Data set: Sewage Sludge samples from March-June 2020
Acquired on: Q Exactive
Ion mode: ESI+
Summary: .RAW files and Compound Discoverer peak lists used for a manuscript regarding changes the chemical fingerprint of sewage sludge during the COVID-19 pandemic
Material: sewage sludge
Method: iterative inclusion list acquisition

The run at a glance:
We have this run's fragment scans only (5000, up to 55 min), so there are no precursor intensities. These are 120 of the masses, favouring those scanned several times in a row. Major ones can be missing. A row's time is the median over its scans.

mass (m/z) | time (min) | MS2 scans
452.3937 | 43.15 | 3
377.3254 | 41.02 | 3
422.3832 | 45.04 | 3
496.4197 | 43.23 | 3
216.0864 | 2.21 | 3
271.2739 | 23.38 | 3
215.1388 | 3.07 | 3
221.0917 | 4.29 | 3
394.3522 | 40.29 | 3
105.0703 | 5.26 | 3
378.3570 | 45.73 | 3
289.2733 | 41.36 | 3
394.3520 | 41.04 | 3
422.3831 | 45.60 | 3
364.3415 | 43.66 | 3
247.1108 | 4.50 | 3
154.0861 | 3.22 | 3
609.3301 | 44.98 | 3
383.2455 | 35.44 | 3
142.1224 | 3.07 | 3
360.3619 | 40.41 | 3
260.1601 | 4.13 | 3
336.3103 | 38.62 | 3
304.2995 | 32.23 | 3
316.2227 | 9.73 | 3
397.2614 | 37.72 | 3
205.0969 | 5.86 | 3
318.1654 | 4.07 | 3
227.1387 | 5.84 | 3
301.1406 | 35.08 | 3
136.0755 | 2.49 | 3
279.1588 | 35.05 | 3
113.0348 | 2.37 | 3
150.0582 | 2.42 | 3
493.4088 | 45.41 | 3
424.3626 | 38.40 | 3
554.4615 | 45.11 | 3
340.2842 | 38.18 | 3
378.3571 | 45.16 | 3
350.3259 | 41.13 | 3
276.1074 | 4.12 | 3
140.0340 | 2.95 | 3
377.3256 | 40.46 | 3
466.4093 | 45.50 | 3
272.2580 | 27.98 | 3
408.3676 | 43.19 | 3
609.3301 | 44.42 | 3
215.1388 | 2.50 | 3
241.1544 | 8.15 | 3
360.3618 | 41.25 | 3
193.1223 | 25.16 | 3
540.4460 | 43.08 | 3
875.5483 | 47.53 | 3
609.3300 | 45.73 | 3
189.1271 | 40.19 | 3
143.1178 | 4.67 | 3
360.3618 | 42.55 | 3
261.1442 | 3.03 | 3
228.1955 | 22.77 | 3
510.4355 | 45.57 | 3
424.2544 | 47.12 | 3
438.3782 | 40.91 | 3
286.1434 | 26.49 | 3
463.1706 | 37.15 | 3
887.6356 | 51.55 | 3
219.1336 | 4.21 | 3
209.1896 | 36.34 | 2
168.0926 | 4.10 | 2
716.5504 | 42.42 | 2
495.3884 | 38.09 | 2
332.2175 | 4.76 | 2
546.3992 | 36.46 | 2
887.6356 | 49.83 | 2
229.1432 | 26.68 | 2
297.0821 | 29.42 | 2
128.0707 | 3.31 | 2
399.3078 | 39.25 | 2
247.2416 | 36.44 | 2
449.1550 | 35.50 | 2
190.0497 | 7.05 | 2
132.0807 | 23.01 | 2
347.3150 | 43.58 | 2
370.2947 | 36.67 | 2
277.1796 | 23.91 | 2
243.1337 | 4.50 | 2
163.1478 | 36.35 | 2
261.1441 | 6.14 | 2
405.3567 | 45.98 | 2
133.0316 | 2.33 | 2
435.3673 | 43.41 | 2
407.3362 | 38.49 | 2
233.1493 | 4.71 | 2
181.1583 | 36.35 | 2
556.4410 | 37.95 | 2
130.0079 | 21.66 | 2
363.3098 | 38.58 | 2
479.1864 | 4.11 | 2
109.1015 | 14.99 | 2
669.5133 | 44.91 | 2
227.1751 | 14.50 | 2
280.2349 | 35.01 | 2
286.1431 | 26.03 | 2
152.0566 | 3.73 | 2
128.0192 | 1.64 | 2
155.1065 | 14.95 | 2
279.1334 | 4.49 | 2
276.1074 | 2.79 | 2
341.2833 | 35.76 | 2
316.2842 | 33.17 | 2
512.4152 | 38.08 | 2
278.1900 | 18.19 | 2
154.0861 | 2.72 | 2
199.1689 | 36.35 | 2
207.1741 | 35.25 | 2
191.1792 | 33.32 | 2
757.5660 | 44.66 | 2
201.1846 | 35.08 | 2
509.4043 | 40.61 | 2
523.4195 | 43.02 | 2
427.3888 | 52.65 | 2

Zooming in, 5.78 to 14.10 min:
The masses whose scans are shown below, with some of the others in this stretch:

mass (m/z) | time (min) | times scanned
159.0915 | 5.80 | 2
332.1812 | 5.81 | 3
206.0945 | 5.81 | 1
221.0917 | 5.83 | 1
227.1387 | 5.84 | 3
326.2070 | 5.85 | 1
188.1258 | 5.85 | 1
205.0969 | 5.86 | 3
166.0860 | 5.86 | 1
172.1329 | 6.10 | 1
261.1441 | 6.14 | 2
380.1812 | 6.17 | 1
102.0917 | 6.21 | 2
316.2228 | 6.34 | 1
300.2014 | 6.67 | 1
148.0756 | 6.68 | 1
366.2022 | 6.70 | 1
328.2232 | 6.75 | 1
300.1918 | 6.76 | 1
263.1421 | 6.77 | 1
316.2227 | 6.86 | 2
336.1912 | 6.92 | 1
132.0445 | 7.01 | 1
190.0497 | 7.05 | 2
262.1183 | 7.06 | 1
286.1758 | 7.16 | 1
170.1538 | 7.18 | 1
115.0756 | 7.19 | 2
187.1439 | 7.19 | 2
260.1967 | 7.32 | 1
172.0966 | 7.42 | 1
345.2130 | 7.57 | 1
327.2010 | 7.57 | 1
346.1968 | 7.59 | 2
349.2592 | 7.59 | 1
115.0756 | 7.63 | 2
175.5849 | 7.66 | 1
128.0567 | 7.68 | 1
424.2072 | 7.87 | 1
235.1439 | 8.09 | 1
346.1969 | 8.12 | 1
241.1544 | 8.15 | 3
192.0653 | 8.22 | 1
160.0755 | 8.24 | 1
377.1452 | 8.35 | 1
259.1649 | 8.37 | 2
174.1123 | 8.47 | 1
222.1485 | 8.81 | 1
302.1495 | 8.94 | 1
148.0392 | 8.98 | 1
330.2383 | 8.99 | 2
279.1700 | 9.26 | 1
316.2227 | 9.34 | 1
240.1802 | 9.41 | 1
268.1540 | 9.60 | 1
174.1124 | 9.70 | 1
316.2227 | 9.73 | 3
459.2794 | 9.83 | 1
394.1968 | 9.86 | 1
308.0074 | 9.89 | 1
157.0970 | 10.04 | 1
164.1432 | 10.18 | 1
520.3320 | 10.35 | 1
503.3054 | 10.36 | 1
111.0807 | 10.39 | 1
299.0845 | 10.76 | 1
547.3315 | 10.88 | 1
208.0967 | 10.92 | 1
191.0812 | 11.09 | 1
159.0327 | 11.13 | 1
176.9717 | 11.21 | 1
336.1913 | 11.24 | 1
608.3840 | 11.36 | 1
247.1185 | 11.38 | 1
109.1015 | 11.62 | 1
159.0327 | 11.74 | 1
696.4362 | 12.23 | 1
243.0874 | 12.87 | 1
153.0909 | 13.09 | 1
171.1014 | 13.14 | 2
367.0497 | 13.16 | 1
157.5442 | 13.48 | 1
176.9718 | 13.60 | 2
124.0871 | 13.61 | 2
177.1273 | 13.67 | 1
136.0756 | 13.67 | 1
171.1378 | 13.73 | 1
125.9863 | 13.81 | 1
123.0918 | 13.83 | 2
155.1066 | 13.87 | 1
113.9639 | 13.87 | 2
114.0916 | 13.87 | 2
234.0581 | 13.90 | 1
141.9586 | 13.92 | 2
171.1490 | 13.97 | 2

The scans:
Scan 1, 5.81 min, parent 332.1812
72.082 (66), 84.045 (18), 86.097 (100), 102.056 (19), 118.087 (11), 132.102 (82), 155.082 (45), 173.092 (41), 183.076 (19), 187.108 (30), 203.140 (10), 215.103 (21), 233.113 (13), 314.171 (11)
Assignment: Ion C14H26N3O6+, likely [M+H]+ of C14H25N3O6; structure open.
Peak assignments: 72.082 C4H10N+; 84.045 C4H6NO+; 86.097 C5H12N+; 102.056 C4H8NO2+; 118.087 C5H12NO2+; 132.102 C6H14NO2+; 155.082 C7H11N2O2+ (loss of C7H15NO4); 173.092 C7H13N2O3+ (loss of C7H13NO3); 183.076 C8H11N2O3+ (loss of C6H15NO3); 187.108 C8H15N2O3+ (loss of C6H11NO3); 203.140 C9H19N2O3+ (loss of C5H7NO3); 215.103 C9H15N2O4+ (loss of C5H11NO2)

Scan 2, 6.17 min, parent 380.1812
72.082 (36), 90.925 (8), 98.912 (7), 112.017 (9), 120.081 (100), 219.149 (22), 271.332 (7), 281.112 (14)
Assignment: [M+H]+ of C18H25N3O6; a weak lead is Val-Phe-Asp, CC(C)C(N)C(=O)NC(Cc1ccccc1)C(=O)NC(CC(=O)O)C(=O)O or something close to it. Class: Polypeptides.
Peak assignments: 72.082 C4H10N+; 120.081 C8H10N+; 219.149 C13H19N2O+ (loss of C5H7NO5)

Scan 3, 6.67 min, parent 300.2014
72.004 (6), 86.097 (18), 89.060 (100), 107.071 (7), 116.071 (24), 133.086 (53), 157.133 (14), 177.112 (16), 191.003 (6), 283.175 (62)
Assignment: Composition C12H30NO7+; not identified further. Class: Organooxygen compounds.
Peak assignments: 89.060 C4H9O2+; 107.071 C4H11O3+ (loss of C8H19NO4); 133.086 C6H13O3+

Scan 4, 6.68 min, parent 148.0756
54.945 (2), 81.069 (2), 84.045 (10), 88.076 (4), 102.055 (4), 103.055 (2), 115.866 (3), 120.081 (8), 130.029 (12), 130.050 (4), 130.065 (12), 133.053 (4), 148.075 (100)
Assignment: Ion C9H10NO+, likely [M+H]+ of C9H9NO; structure open.
Peak assignments: 84.045 C4H6NO+ (loss of C5H4); 103.055 C8H7+ (loss of CH3NO); 120.081 C8H10N+ (loss of CO); 130.065 C9H8N+ (loss of H2O); 133.053 C8H7NO+•; 148.075 C9H10NO+ (precursor)
Chance of each structure for C9H9NO [M+H]+: 0.08 3-methyl-2-oxindole, CC1C(O)=Nc2ccccc21; 0.05 Indole-3-carbinol, OCc1c[nH]c2ccccc12; 0.87 not listed

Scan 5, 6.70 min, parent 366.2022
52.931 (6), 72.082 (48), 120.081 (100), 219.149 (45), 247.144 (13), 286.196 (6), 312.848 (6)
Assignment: Ion C18H28N3O5+, likely [M+H]+ of C18H27N3O5; structure open.
Peak assignments: 72.082 C4H10N+; 120.081 C8H10N+; 219.149 C13H19N2O+ (loss of C5H9NO4); 247.144 C14H19N2O2+ (loss of C4H9NO3)
Chance of each structure for C18H27N3O5 [M+H]+: 0.21 Phe-Val-Thr, CC(C)C(NC(=O)C(N)Cc1ccccc1)C(=O)NC(C(=O)O)C(C)O; 0.06 Val-Phe-Thr, CC(C)C(N)C(=O)NC(Cc1ccccc1)C(=O)NC(C(=O)O)C(C)O; 0.73 not listed

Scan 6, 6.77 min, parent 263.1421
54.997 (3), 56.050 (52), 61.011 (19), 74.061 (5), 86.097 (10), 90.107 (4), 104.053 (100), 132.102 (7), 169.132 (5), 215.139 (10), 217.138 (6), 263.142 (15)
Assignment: Ion C11H23N2O3S+, likely [M+H]+ of C11H22N2O3S; structure open.
Peak assignments: 56.050 C3H6N+; 61.011 C2H5S+; 74.061 C3H8NO+ (loss of C8H15NO2S); 86.097 C5H12N+ (loss of C6H11NO3S); 104.053 C4H10NS+ (loss of C7H13NO3); 132.102 C6H14NO2+ (loss of C5H9NOS); 215.139 C10H19N2O3+ (loss of CH4S); 217.138 C10H21N2OS+ (loss of CH2O2); 263.142 C11H23N2O3S+ (precursor)
Chance of each structure for C11H22N2O3S [M+H]+: 0.42 methionylisoleucine, CCC(C)C(NC(=O)C(N)CCSC)C(=O)O; 0.17 Met-Leu, CSCCC(N)C(=O)NC(CC(C)C)C(=O)O; 0.41 not listed

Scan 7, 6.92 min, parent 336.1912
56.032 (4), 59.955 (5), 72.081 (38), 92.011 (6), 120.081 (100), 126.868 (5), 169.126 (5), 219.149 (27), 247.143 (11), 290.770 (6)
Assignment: Ion C17H26N3O4+, likely [M+H]+ of C17H25N3O4; structure open.
Peak assignments: 72.081 C4H10N+; 120.081 C8H10N+; 219.149 C13H19N2O+ (loss of C4H7NO3)
Chance of each structure for C17H25N3O4 [M+H]+: 0.12 Phe-Val-Ala, CC(NC(=O)C(NC(=O)C(N)Cc1ccccc1)C(C)C)C(=O)O; 0.08 Val-Phe-Ala, CC(NC(=O)C(Cc1ccccc1)NC(=O)C(N)C(C)C)C(=O)O; 0.80 not listed

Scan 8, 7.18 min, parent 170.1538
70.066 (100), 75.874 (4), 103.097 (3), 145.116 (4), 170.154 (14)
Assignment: Ion C10H20NO+, likely [M+H]+ of C10H19NO; structure open.
Peak assignments: 70.066 C4H8N+ (loss of C6H12O); 170.154 C10H20NO+ (precursor)

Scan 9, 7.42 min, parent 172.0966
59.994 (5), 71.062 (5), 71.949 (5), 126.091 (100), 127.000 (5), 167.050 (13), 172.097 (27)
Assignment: Ion C8H14NO3+, likely [M+H]+ of C8H13NO3; structure open.
Peak assignments: 126.091 C7H12NO+ (loss of CH2O2); 172.097 C8H14NO3+ (precursor)
Chance of each structure for C8H13NO3 [M+H]+: 0.21 Levetiracetam acid, CCC(C(=O)O)N1CCCC1=O; 0.79 not listed

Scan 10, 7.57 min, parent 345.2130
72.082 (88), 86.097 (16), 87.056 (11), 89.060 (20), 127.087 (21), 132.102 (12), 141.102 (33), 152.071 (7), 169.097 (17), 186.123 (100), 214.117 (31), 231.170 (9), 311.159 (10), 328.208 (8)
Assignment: Ion C15H29N4O5+, likely [M+H]+ of C15H28N4O5; structure open.
Peak assignments: 72.082 C4H10N+; 86.097 C5H12N+; 87.056 C3H7N2O+; 89.060 C4H9O2+; 127.087 C6H11N2O+; 132.102 C6H14NO2+; 141.102 C7H13N2O+; 152.071 C8H10NO2+ (loss of C7H19N3O3); 169.097 C8H13N2O2+ (loss of C7H16N2O3); 186.123 C8H16N3O2+ (loss of C7H13NO3)
Chance of each structure for C15H28N4O5 [M+H]+: 0.11 Asn-Val-Ile, CCC(C)C(NC(=O)C(NC(=O)C(N)CC(N)=O)C(C)C)C(=O)O; 0.05 Asn-Val-Leu, CC(C)CC(NC(=O)C(NC(=O)C(N)CC(N)=O)C(C)C)C(=O)O; 0.84 not listed

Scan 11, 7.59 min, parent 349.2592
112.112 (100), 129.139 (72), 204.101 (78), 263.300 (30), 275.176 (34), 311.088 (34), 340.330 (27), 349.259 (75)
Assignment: Ion C19H33N4O2+, likely [M+H]+ of C19H32N4O2; structure open. A better scan would help confirm this.
Peak assignments: 112.112 C7H14N+; 129.139 C7H17N2+; 204.101 C10H12N4O+•; 275.176 C16H23N2O2+ (loss of C3H10N2); 349.259 C19H33N4O2+ (precursor)
Chance of each structure for C19H32N4O2 [M+H]+: 0.17 NCCCNCCCCNCCCNC(=O)C=Cc1ccc(O)cc1 (in silico); 0.12 NCCCNCCCCNCCCNC(=O)C=Cc1cccc(O)c1; 0.71 not listed

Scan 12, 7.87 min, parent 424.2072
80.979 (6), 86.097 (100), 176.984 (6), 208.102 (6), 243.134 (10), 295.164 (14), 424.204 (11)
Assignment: Ion C20H30N3O7+, likely [M+H]+ of C20H29N3O7; structure open.
Peak assignments: 86.097 C5H12N+; 243.134 C11H19N2O4+ (loss of C9H11NO3)

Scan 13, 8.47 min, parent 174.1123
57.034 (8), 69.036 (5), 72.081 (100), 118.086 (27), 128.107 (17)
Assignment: Ion C8H16NO3+, likely [M+H]+ of C8H15NO3; structure open. Class: Carboxylic acids and derivatives.
Peak assignments: 57.034 C3H5O+ (loss of C5H11NO2); 72.081 C4H10N+ (loss of C4H6O3); 118.086 C5H12NO2+ (loss of C3H4O); 128.107 C7H14NO+ (loss of CH2O2)

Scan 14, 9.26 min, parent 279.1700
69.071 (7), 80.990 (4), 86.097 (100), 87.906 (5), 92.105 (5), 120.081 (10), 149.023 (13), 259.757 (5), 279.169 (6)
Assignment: Ion C15H23N2O3+, likely [M+H]+ of C15H22N2O3; structure open.
Peak assignments: 69.071 C5H9+; 86.097 C5H12N+ (loss of C10H11NO3); 120.081 C8H10N+ (loss of C7H13NO3); 149.023 C8H5O3+ (loss of C7H18N2); 279.169 C15H23N2O3+ (precursor)
Chance of each structure for C15H22N2O3 [M+H]+: 0.17 H-Ile-Phe, CCC(C)C(N)C(=O)NC(Cc1ccccc1)C(=O)O; 0.06 H-Leu-Phe-OH, CC(C)CC(N)C(=O)NC(Cc1ccccc1)C(=O)O; 0.77 not listed

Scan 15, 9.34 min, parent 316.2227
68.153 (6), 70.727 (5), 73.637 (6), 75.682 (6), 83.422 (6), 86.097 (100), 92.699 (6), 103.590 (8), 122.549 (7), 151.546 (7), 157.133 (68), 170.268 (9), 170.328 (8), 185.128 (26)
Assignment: Ion C15H30N3O4+, likely [M+H]+ of C15H29N3O4; structure open.
Peak assignments: 86.097 C5H12N+; 157.133 C8H17N2O+ (loss of C7H13NO3); 185.128 C9H17N2O2+ (loss of C6H13NO2)
Chance of each structure for C15H29N3O4 [M+H]+: 0.08 Ala-Ile-Ile, CCC(C)C(NC(=O)C(NC(=O)C(C)N)C(C)CC)C(=O)O; 0.06 Ala-Ile-Leu, CCC(C)C(NC(=O)C(C)N)C(=O)NC(CC(C)C)C(=O)O; 0.05 Ala-Leu-Ile, CCC(C)C(NC(=O)C(CC(C)C)NC(=O)C(C)N)C(=O)O; 0.03 Ala-Leu-Leu, CC(C)CC(NC(=O)C(CC(C)C)NC(=O)C(C)N)C(=O)O; 0.78 not listed

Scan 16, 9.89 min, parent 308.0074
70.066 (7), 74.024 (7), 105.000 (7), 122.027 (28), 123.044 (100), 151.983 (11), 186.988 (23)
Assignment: By mass alone: 123.044 C7H7O2+, 74.024 C2H4NO2+. Tentative formulas, best first: C9H12NO7P2+ 0.10.

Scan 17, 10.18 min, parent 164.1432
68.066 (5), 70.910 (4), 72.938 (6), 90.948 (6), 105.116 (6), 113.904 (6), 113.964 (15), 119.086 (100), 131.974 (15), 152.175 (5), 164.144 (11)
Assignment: Composition C11H18N+; not identified further.
Peak assignments: 119.086 C9H11+ (loss of C2H7N); 164.144 C11H18N+ (precursor)

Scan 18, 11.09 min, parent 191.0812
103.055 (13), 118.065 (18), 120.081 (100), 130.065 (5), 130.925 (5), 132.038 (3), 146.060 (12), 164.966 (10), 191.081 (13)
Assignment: Composition C10H11N2O2+; not identified further.
Peak assignments: 103.055 C8H7+ (loss of C2H4N2O2); 118.065 C8H8N+ (loss of C2H3NO2); 120.081 C8H10N+ (loss of C2HNO2); 130.065 C9H8N+ (loss of CH3NO2); 146.060 C9H8NO+ (loss of CH3NO); 191.081 C10H11N2O2+ (precursor)

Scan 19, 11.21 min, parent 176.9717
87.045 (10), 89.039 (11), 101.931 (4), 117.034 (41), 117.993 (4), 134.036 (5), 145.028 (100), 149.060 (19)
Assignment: No annotation.

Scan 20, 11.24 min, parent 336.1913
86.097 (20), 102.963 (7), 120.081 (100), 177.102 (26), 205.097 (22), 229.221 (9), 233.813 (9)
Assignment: Ion C17H26N3O4+, likely [M+H]+ of C17H25N3O4; structure open.
Peak assignments: 86.097 C5H12N+; 120.081 C8H10N+; 177.102 C10H13N2O+ (loss of C7H13NO3); 205.097 C11H13N2O2+ (loss of C6H13NO2)
Chance of each structure for C17H25N3O4 [M+H]+: 0.20 Gly-Phe-Leu, CC(C)CC(NC(=O)C(Cc1ccccc1)NC(=O)CN)C(=O)O; 0.06 Gly-Phe-Ile, CCC(C)C(NC(=O)C(Cc1ccccc1)NC(=O)CN)C(=O)O; 0.03 Phe-Gly-Leu, CC(C)CC(NC(=O)CNC(=O)C(N)Cc1ccccc1)C(=O)O; 0.71 not listed

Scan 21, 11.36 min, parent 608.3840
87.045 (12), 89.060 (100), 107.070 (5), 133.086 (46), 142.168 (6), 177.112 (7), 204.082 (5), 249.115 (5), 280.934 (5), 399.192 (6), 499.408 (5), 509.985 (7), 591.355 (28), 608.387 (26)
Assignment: C26H54O14, seen as [M+NH4]+; assigned to HO-PEG13-OH, OCCOCCOCCOCCOCCOCCOCCOCCOCCOCCOCCOCCOCCO.
Peak assignments: 87.045 C4H7O2+; 89.060 C4H9O2+ from *CCOCCO; 107.070 C4H11O3+ from *OCCOCCO; 133.086 C6H13O3+ from *CCOCCOCCO; 204.082 C15H10N+; 608.387 C26H58NO14+ (precursor)
Chance of each structure for C26H54O14 [M+NH4]+: 0.93 HO-PEG13-OH, OCCOCCOCCOCCOCCOCCOCCOCCOCCOCCOCCOCCOCCO; 0.07 not listed

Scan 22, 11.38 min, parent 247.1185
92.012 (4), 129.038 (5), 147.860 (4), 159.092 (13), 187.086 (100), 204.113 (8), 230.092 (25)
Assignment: Losses from the precursor: NH3 to 230.092. By mass alone: 159.092 C10H11N2+.

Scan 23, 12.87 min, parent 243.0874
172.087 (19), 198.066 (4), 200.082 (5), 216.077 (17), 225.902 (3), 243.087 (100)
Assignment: C12H10N4O2, seen as [M+H]+; assigned to lumichrome, Cc1cc2nc3[nH]c(=O)[nH]c(=O)c3nc2cc1C.
Peak assignments: 172.087 C10H10N3+ (loss of C2HNO2); 198.066 C11H8N3O+ (loss of CH3NO); 200.082 C11H10N3O+ (loss of HNCO); 216.077 C11H10N3O2+ (loss of HCN); 243.087 C12H11N4O2+ (precursor)
Chance of each structure for C12H10N4O2 [M+H]+: 0.94 lumichrome, Cc1cc2nc3[nH]c(=O)[nH]c(=O)c3nc2cc1C; 0.06 not listed

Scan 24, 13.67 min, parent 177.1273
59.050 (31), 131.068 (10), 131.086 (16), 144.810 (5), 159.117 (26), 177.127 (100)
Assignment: Composition C12H17O+; not identified further.
Peak assignments: 59.050 C3H7O+ (loss of C9H10); 131.086 C10H11+ (loss of C2H6O); 159.117 C12H15+ (loss of H2O); 177.127 C12H17O+ (precursor)

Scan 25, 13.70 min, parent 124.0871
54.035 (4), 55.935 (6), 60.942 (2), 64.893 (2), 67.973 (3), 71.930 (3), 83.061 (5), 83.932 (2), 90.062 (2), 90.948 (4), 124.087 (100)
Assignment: Tentative composition C6H10N3+. A better scan would help confirm this.

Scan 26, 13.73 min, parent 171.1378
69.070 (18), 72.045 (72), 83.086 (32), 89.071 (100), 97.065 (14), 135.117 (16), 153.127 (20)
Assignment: Ion C10H19O2+, likely [M+H]+ of C10H18O2; structure open.

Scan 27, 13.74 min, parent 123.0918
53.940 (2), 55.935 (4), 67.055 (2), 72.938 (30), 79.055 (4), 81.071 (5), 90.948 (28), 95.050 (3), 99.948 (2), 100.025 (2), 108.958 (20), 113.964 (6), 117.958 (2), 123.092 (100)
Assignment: Tentative composition C7H11N2+. The call may need more than this one scan.

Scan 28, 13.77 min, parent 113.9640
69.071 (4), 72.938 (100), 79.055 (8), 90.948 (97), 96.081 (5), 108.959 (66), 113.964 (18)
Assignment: Reads as iron adduct ion (FeC2H4NO+).

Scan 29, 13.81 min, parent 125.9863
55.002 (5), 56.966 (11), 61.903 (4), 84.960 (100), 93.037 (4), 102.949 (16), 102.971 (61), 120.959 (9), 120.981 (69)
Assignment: Reads as inorganic or metal-containing ion.

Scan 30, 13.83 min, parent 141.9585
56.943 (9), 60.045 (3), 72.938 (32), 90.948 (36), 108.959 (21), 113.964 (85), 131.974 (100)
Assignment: Reads as inorganic or metal-containing ion.

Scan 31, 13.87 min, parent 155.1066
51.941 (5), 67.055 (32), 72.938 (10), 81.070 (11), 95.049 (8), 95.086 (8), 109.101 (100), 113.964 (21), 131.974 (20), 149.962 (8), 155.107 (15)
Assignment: Ion C9H15O2+, likely [M+H]+ of C9H14O2; structure open.
Peak assignments: 67.055 C5H7+ (loss of C4H8O2); 81.070 C6H9+ (loss of C3H6O2); 95.049 C6H7O+ (loss of C3H8O); 95.086 C7H11+ (loss of C2H4O2); 109.101 C8H13+ (loss of CH2O2); 155.107 C9H15O2+ (precursor)

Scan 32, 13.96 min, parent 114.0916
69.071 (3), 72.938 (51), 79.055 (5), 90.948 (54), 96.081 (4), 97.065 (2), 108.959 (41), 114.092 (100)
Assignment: Tentative composition C6H12NO+. Some main peaks are unassigned, so the spectrum may be mixed.

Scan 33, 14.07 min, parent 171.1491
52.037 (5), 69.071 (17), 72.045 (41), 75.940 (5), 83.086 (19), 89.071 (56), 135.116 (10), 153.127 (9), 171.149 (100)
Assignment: Tentatively 3-Cyclohexyl-1,1-dimethylurea, CN(C)C(=O)NC1CCCCC1 (C9H18N2O, [M+H]+).
Peak assignments: 69.071 C5H9+ (loss of C4H10N2O); 72.045 C3H6NO+ (loss of C6H13N); 83.086 C6H11+ (loss of C3H8N2O); 89.071 C3H9N2O+ (loss of C6H10); 171.149 C9H19N2O+ (precursor)
Chance of each structure for C9H18N2O [M+H]+: 0.60 3-Cyclohexyl-1,1-dimethylurea, CN(C)C(=O)NC1CCCCC1; 0.40 not listed

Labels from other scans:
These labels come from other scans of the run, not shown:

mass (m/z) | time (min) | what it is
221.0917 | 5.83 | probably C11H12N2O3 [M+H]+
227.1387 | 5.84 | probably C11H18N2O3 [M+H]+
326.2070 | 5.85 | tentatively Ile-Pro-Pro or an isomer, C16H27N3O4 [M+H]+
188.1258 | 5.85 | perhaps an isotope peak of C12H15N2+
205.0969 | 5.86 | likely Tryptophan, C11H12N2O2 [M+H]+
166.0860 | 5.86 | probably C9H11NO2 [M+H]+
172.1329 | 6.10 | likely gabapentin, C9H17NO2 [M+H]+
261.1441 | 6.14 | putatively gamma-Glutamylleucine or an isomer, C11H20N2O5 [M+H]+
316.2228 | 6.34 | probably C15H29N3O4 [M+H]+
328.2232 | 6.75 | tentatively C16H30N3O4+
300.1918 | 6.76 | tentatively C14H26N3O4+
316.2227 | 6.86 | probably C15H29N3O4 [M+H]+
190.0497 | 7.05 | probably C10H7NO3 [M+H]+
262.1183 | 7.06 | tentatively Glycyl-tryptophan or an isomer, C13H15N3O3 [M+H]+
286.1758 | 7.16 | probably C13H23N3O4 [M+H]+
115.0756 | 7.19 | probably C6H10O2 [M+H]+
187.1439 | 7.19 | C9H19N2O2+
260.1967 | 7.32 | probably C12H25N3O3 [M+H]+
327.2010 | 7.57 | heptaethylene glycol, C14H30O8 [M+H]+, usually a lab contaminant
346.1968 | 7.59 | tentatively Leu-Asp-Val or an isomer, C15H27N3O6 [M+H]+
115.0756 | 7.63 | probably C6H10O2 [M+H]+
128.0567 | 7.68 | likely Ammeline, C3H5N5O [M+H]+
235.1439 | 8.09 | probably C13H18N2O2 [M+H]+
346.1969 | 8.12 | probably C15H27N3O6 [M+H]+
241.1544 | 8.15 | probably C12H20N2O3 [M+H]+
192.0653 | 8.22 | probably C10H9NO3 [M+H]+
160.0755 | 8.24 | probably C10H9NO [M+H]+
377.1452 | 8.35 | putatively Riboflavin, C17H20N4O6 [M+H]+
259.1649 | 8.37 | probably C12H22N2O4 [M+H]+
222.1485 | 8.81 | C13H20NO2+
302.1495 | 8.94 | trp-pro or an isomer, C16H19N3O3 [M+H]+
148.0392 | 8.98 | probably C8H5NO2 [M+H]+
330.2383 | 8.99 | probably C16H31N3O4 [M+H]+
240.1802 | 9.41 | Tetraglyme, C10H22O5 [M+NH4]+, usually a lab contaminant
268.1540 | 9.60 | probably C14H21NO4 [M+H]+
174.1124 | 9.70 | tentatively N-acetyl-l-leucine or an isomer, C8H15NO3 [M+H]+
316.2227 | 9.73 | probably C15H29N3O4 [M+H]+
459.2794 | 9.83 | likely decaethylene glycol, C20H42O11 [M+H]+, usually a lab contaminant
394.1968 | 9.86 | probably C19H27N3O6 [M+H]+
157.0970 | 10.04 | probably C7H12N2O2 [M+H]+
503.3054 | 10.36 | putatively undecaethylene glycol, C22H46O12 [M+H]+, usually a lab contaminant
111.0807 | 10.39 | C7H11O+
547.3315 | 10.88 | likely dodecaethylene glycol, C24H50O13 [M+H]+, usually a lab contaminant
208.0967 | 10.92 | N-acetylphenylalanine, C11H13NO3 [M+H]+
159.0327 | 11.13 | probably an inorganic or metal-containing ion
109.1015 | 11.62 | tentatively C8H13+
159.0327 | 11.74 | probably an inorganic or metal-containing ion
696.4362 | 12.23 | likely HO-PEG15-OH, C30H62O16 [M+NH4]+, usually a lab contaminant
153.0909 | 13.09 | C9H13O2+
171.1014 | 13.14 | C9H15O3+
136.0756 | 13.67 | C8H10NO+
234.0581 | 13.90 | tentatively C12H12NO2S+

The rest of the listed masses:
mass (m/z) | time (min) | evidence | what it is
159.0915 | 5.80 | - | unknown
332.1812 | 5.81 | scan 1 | probably C14H25N3O6 [M+H]+
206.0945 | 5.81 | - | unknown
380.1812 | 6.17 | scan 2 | tentatively Val-Phe-Asp or an isomer, C18H25N3O6 [M+H]+
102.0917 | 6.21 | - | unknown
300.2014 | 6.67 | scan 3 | C12H30NO7+
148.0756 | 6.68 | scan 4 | probably C9H9NO [M+H]+
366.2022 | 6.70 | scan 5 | probably C18H27N3O5 [M+H]+
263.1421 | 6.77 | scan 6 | probably C11H22N2O3S [M+H]+
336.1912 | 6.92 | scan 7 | probably C17H25N3O4 [M+H]+
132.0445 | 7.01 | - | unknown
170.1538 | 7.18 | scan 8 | probably C10H19NO [M+H]+
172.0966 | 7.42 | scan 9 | probably C8H13NO3 [M+H]+
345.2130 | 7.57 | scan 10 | probably C15H28N4O5 [M+H]+
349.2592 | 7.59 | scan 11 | probably C19H32N4O2 [M+H]+
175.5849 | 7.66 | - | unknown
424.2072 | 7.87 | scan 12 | probably C20H29N3O7 [M+H]+
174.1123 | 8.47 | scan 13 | probably C8H15NO3 [M+H]+
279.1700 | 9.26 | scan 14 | probably C15H22N2O3 [M+H]+
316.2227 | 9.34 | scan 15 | probably C15H29N3O4 [M+H]+
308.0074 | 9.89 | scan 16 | unknown
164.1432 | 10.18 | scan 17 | C11H18N+
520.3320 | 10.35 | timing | probably [M+NH4]+ of the molecule that gives 503.3054 (putatively undecaethylene glycol), usually a lab contaminant
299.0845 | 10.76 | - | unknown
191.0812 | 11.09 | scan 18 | C10H11N2O2+
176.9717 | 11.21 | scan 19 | unknown
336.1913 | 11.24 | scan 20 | probably C17H25N3O4 [M+H]+
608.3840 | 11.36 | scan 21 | HO-PEG13-OH, C26H54O14 [M+NH4]+, usually a lab contaminant
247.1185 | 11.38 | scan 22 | unknown
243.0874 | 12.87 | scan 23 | lumichrome, C12H10N4O2 [M+H]+
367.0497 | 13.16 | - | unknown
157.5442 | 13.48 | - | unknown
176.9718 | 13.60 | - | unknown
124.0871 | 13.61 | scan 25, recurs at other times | tentatively C6H10N3+ (perhaps background, or a peak's tail)
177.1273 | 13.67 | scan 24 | C12H17O+
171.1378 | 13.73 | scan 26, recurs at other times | probably C10H18O2 [M+H]+ (perhaps background, or a peak's tail)
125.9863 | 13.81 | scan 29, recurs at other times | probably an inorganic or metal-containing ion (perhaps background, or a peak's tail)
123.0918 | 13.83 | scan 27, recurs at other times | tentatively C7H11N2+ (perhaps background, or a peak's tail)
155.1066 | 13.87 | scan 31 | probably C9H14O2 [M+H]+
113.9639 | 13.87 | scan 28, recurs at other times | probably an iron adduct ion (perhaps background, or a peak's tail)
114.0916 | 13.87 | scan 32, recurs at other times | tentatively C6H12NO+ (the spectrum may be mixed) (perhaps background, or a peak's tail)
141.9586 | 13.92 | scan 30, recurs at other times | probably an inorganic or metal-containing ion (perhaps background, or a peak's tail)
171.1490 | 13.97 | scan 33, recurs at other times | tentatively 3-Cyclohexyl-1,1-dimethylurea, C9H18N2O [M+H]+ (perhaps background, or a peak's tail)

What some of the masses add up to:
- At 10.36 min, 2 masses probably come from one molecule, putatively undecaethylene glycol (C22H46O12), usually a lab contaminant: 503.3054 [M+H]+ and 520.3320 [M+NH4]+.